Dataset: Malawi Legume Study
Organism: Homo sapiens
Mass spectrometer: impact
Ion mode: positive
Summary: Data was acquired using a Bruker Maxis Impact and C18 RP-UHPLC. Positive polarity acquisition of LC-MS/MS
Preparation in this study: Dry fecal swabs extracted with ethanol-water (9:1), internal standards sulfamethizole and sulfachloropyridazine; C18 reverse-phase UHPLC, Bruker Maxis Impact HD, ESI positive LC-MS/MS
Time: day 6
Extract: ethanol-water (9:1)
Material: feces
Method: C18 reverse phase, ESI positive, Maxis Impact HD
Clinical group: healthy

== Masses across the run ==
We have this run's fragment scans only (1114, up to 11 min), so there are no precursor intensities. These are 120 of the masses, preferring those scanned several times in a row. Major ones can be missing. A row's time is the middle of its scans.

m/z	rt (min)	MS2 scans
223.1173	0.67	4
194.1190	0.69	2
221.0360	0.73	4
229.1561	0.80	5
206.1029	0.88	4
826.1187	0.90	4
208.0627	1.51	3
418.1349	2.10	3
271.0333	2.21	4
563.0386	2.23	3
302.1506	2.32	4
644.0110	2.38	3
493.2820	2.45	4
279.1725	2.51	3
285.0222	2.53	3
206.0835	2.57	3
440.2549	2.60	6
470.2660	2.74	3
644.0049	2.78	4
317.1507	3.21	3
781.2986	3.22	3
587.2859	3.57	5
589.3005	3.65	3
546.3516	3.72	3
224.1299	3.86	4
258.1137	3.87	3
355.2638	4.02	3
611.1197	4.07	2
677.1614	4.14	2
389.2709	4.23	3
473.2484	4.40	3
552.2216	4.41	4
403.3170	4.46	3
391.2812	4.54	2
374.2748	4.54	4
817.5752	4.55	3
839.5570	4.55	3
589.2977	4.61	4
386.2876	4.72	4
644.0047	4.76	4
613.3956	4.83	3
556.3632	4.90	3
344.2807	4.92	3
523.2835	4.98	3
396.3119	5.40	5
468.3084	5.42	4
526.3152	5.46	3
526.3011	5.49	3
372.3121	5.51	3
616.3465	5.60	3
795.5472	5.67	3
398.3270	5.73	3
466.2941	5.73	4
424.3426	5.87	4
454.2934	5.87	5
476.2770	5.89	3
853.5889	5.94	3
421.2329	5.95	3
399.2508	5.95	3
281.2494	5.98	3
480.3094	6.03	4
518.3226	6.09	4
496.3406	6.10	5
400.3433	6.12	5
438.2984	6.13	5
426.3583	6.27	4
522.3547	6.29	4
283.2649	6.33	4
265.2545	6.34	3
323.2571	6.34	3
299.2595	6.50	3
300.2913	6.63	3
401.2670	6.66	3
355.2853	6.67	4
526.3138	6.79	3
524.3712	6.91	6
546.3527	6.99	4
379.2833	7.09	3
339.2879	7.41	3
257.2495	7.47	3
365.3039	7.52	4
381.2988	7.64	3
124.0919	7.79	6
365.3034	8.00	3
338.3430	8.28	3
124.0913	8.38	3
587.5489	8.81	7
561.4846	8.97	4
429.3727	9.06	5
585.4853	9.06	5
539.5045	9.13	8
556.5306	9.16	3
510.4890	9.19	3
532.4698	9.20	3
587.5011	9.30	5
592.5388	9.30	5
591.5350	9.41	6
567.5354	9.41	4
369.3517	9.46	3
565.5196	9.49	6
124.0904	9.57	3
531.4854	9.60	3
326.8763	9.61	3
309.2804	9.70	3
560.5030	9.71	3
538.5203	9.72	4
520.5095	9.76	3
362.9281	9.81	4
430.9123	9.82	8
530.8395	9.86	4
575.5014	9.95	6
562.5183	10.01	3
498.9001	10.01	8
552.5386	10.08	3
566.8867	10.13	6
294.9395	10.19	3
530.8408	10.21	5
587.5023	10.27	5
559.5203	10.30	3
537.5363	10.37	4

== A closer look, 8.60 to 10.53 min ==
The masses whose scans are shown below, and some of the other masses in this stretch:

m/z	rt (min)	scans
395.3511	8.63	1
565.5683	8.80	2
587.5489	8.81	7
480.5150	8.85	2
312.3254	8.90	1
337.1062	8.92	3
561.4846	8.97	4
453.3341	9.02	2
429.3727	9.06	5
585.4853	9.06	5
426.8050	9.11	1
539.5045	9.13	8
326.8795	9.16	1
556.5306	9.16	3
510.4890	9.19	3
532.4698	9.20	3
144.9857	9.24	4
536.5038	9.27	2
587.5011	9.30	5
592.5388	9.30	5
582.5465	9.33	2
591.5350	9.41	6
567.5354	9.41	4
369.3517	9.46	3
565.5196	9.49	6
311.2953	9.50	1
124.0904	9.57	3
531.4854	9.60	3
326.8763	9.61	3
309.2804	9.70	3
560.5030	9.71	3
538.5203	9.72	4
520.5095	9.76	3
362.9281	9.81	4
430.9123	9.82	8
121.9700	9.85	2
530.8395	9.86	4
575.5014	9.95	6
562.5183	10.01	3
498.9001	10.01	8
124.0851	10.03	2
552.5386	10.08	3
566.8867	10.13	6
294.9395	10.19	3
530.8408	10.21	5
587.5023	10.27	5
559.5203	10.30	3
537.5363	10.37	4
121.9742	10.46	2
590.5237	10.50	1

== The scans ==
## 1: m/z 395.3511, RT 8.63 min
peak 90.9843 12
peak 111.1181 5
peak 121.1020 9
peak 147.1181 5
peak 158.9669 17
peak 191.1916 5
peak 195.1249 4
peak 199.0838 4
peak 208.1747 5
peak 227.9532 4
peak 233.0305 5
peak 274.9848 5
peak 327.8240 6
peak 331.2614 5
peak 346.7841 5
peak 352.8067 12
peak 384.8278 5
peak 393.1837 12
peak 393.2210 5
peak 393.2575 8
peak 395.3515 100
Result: By mass alone: 147.1181 C11H15+, 121.1020 C9H13+, 111.1181 C8H15+.

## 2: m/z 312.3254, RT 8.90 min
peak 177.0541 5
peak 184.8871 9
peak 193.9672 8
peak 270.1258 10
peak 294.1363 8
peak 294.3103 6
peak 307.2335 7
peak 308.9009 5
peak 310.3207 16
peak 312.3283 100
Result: Ion formula probably C20H42NO+. A better scan would help confirm this.

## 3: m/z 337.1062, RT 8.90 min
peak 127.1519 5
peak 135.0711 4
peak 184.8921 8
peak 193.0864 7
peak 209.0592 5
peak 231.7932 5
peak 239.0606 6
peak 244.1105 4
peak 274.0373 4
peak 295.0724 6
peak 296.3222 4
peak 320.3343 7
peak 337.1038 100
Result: Ion formula probably C18H18NaO5+. A better scan would help confirm this.

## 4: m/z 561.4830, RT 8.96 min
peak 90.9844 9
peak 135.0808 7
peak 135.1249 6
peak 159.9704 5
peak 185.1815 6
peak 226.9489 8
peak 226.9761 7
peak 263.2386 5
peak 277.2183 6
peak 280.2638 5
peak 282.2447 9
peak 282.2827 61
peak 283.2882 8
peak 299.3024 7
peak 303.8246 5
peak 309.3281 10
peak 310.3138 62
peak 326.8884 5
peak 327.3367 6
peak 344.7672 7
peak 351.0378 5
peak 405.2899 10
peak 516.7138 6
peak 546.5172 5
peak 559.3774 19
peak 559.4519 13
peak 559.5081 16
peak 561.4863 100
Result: Ion formula probably C36H65O4+. A better scan would help confirm this. Much of the strong signal is not assigned to this ion.

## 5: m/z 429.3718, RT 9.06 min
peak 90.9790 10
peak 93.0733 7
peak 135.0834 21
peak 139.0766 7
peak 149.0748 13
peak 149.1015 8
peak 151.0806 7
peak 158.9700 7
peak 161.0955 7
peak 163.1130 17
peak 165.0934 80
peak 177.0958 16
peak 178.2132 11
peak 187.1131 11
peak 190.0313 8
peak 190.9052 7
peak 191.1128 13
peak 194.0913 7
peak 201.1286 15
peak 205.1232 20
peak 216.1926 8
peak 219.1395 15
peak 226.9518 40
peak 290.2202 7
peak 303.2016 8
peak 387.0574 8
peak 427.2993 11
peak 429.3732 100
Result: Composition C29H49O2+; not identified further.

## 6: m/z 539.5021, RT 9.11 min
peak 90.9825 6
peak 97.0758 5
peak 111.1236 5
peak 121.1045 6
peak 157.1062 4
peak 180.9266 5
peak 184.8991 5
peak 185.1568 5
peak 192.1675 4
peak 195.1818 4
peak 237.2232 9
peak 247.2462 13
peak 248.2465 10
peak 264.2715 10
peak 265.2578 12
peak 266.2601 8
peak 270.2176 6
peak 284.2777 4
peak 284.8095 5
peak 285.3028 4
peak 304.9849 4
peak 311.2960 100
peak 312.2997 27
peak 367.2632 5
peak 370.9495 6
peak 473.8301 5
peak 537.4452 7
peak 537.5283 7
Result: Ion formula probably C34H67O4+.
Assigned peaks: 237.2232 = C16H29O+ | 311.2960 = C20H39O2+

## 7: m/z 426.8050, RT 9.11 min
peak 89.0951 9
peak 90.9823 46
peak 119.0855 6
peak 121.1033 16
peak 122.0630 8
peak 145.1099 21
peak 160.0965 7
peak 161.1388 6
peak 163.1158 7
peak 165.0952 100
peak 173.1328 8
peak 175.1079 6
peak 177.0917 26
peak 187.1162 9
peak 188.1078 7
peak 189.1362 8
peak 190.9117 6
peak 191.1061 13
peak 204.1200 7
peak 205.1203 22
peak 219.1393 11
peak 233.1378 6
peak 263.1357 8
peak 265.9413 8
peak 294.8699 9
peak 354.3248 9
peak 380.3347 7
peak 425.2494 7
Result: By mass alone: 173.1328 C13H17+, 161.1388 C6H17N4O+, 119.0855 C9H11+, 89.0951 C5H13O+.

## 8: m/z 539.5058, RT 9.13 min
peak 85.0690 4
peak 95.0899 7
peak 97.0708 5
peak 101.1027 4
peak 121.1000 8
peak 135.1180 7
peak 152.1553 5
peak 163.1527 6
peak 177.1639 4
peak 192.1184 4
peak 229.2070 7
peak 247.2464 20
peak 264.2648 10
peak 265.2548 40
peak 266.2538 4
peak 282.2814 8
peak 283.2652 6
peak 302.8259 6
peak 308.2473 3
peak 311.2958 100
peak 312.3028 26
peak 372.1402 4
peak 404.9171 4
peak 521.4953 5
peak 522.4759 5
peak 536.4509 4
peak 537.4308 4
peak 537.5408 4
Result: Composition C34H67O4+; not identified further. Class: Fatty Acyls.
Assigned peaks: 121.1000 = C9H13+ | 135.1180 = C10H15+ | 177.1639 = C13H21+ | 265.2548 = C18H33O+ | 283.2652 = C18H35O2+ | 311.2958 = C20H39O2+ | 521.4953 = C34H65O3+ (loss of H2O)

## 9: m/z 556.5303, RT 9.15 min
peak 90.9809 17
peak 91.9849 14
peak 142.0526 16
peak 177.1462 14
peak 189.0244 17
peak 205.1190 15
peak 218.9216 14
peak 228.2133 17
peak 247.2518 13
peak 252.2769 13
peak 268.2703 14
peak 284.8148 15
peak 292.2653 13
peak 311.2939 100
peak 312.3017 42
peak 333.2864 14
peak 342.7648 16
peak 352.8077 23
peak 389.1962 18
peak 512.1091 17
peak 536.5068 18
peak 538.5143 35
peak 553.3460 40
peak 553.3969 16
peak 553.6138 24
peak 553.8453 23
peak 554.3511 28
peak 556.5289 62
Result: Ion formula probably C34H70NO4+. Much of the strong signal is not assigned to this ion.

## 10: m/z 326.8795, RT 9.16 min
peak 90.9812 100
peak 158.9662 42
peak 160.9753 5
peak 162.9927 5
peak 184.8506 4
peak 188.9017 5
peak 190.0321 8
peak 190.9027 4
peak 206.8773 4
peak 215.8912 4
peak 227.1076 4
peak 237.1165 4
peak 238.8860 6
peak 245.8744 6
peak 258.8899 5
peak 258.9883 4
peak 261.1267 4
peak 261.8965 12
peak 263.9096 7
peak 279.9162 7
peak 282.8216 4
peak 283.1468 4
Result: Likely salt cluster ion: C2H6O6Cl2Na4K+.

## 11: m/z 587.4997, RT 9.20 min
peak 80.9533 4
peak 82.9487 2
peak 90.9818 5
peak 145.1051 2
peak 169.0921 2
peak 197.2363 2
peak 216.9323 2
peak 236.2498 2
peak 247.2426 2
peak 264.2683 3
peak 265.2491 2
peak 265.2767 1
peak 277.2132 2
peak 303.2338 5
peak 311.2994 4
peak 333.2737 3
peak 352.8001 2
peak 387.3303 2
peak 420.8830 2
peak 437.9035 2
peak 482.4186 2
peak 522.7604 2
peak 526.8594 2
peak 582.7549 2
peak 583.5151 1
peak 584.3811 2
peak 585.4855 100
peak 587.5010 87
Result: Ion formula probably C36H68NaO4+. A better scan would help confirm this.

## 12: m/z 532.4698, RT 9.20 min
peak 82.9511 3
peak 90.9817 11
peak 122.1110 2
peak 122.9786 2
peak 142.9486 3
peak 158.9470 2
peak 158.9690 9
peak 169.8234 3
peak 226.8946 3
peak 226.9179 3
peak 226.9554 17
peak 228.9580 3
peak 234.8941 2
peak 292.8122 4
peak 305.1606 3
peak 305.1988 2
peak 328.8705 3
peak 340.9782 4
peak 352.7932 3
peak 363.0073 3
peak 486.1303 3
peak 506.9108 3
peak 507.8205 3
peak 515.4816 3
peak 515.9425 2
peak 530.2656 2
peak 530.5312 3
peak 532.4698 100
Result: Composition C32H63NNaO3+; not identified further. This ion alone may not settle the call.

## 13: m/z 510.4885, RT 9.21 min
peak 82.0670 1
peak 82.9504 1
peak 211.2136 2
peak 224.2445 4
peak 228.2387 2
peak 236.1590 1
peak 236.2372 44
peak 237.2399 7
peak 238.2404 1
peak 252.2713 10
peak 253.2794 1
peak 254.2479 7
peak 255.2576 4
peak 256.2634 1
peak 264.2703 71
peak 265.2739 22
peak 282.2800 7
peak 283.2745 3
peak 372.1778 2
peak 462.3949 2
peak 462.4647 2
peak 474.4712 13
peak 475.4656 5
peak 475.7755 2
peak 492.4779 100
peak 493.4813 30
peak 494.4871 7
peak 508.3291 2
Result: Level 3: Cer 32:1;O2 | C32H63NO3 | [M+H]+.
Assigned peaks: 236.2372 = C16H30N+ | 254.2479 = C16H32NO+ | 264.2703 = C18H34N+ | 282.2800 = C18H36NO+ | 492.4779 = C32H62NO2+ (loss of H2O)

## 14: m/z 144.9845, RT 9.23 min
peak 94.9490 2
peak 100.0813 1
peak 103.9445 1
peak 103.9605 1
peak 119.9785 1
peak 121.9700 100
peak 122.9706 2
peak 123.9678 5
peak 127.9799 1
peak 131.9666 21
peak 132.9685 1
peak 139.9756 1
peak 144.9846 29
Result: Ion formula probably C5H2N2NaS+. A better scan would help confirm this. Much of the strong signal is not assigned to this ion.

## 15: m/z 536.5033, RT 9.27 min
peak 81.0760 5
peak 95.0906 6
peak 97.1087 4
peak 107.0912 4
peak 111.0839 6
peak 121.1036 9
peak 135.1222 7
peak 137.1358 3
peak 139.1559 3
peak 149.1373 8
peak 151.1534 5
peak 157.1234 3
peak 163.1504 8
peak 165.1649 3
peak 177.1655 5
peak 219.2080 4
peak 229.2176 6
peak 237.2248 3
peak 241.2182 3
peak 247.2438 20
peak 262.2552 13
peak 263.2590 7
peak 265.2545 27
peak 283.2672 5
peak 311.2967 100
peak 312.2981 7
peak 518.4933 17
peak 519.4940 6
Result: Ion C34H66NO3+, likely [M+H]+ of C34H65NO3; structure open. A better scan would help confirm this.
Assigned peaks: 229.2176 = C14H29O2+ | 247.2438 = C18H31+ | 262.2552 = C18H32N+ | 265.2545 = C18H33O+ | 311.2967 = C20H39O2+ | 518.4933 = C34H64NO2+ (loss of H2O)

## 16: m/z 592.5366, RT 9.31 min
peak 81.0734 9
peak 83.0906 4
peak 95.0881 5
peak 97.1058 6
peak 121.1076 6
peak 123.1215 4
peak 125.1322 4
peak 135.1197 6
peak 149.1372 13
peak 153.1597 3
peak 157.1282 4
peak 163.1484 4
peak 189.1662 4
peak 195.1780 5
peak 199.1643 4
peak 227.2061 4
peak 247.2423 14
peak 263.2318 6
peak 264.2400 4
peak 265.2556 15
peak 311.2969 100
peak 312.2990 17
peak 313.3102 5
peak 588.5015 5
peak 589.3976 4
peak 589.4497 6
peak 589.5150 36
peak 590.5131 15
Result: Ion formula probably C38H71O4+. The selected precursor is its M+1 isotope peak.

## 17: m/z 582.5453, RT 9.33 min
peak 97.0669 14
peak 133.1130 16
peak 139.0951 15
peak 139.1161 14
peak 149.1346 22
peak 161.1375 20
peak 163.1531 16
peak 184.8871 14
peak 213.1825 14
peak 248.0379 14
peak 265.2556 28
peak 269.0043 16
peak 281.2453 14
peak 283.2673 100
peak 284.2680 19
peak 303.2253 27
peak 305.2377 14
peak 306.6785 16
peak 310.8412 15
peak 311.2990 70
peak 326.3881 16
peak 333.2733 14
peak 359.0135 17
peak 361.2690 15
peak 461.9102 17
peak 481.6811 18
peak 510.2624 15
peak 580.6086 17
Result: Ion formula probably C36H72NO4+. Much of the strong signal is not assigned to this ion.

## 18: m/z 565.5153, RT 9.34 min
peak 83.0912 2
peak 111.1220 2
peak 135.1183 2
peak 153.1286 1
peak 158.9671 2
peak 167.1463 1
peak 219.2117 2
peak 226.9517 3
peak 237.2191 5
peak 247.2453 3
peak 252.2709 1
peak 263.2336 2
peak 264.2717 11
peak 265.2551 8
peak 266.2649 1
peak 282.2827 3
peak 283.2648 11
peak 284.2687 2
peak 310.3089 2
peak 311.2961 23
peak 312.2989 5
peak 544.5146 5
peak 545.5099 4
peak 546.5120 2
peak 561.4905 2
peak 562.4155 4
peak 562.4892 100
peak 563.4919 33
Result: Ion formula probably C36H69O4+. Much of the strong signal is not assigned to this ion.

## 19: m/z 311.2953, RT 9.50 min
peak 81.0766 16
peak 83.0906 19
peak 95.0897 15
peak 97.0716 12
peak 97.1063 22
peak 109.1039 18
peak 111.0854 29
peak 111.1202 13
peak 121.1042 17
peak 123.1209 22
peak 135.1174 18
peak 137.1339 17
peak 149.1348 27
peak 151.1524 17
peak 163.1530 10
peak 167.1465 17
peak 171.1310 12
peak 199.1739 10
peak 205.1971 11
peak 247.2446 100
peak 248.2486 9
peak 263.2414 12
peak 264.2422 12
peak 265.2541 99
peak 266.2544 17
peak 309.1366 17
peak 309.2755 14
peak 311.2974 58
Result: Composition C20H39O2+; not identified further. Much of the strong signal is not assigned to this ion.

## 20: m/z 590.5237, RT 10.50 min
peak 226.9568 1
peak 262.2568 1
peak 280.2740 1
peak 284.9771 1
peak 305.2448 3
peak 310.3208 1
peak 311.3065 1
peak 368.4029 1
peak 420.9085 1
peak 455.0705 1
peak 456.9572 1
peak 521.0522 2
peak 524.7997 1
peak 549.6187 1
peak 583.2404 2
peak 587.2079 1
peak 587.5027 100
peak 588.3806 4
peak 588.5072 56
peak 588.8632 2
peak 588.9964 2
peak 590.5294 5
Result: Likely inorganic or metal-containing ion.

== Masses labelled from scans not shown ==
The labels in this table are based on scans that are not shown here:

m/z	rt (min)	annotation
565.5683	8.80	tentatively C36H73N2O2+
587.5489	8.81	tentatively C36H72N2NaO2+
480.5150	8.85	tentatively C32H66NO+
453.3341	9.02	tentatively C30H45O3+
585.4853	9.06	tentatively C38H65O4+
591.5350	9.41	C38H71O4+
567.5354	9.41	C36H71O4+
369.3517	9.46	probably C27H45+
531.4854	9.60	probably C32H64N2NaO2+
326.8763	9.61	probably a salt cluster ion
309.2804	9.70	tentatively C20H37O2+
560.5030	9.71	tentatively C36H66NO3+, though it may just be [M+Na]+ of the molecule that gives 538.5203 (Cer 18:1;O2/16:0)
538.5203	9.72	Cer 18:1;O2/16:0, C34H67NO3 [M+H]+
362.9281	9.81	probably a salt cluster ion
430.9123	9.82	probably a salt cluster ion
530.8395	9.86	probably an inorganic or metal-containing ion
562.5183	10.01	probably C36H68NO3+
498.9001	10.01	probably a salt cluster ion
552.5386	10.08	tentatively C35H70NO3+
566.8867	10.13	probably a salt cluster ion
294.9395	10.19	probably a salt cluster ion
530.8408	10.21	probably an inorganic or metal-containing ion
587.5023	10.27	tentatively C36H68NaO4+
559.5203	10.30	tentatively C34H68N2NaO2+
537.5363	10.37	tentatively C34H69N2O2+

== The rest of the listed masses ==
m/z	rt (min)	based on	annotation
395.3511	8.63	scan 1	not assigned
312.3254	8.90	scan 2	tentatively C20H42NO+
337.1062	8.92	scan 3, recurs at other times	tentatively C18H18NaO5+ (perhaps background, or a peak's tail)
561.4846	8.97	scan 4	tentatively C36H65O4+ (the spectrum may be mixed)
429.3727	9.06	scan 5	probably C29H49O2+
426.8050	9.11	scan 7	not assigned
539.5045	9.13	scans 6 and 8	tentatively C34H67O4+
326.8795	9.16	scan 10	probably a salt cluster ion
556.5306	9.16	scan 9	tentatively C34H70NO4+ (the spectrum may be mixed)
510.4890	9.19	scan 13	Cer 32:1;O2, C32H63NO3 [M+H]+
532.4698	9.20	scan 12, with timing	probably [M+Na]+ of the molecule that gives 510.4890 (Cer 32:1;O2)
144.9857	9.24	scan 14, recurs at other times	tentatively C5H2N2NaS+ (the spectrum may be mixed) (perhaps background, or a peak's tail)
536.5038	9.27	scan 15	probably C34H65NO3 [M+H]+
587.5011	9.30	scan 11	tentatively C36H68NaO4+
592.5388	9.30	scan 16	perhaps an isotope peak of C38H71O4+
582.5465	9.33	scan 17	tentatively C36H72NO4+ (the spectrum may be mixed)
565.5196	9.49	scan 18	tentatively C36H69O4+ (the spectrum may be mixed)
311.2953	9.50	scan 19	probably C20H39O2+ (the spectrum may be mixed)
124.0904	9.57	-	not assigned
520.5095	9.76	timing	probably [M+H-H2O]+ of the molecule that gives 538.5203 (Cer 18:1;O2/16:0)
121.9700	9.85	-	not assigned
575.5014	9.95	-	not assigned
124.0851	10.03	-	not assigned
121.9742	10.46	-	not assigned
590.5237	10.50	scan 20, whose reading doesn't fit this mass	not assigned

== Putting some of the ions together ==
- At 9.19 min, 2 masses probably come from one molecule, Cer 32:1;O2 (C32H63NO3): 510.4890 [M+H]+ and 532.4698 [M+Na]+.
- At 9.72 min, 2 masses probably come from one molecule, Cer 18:1;O2/16:0 (C34H67NO3): 538.5203 [M+H]+ and 520.5095 [M+H-H2O]+.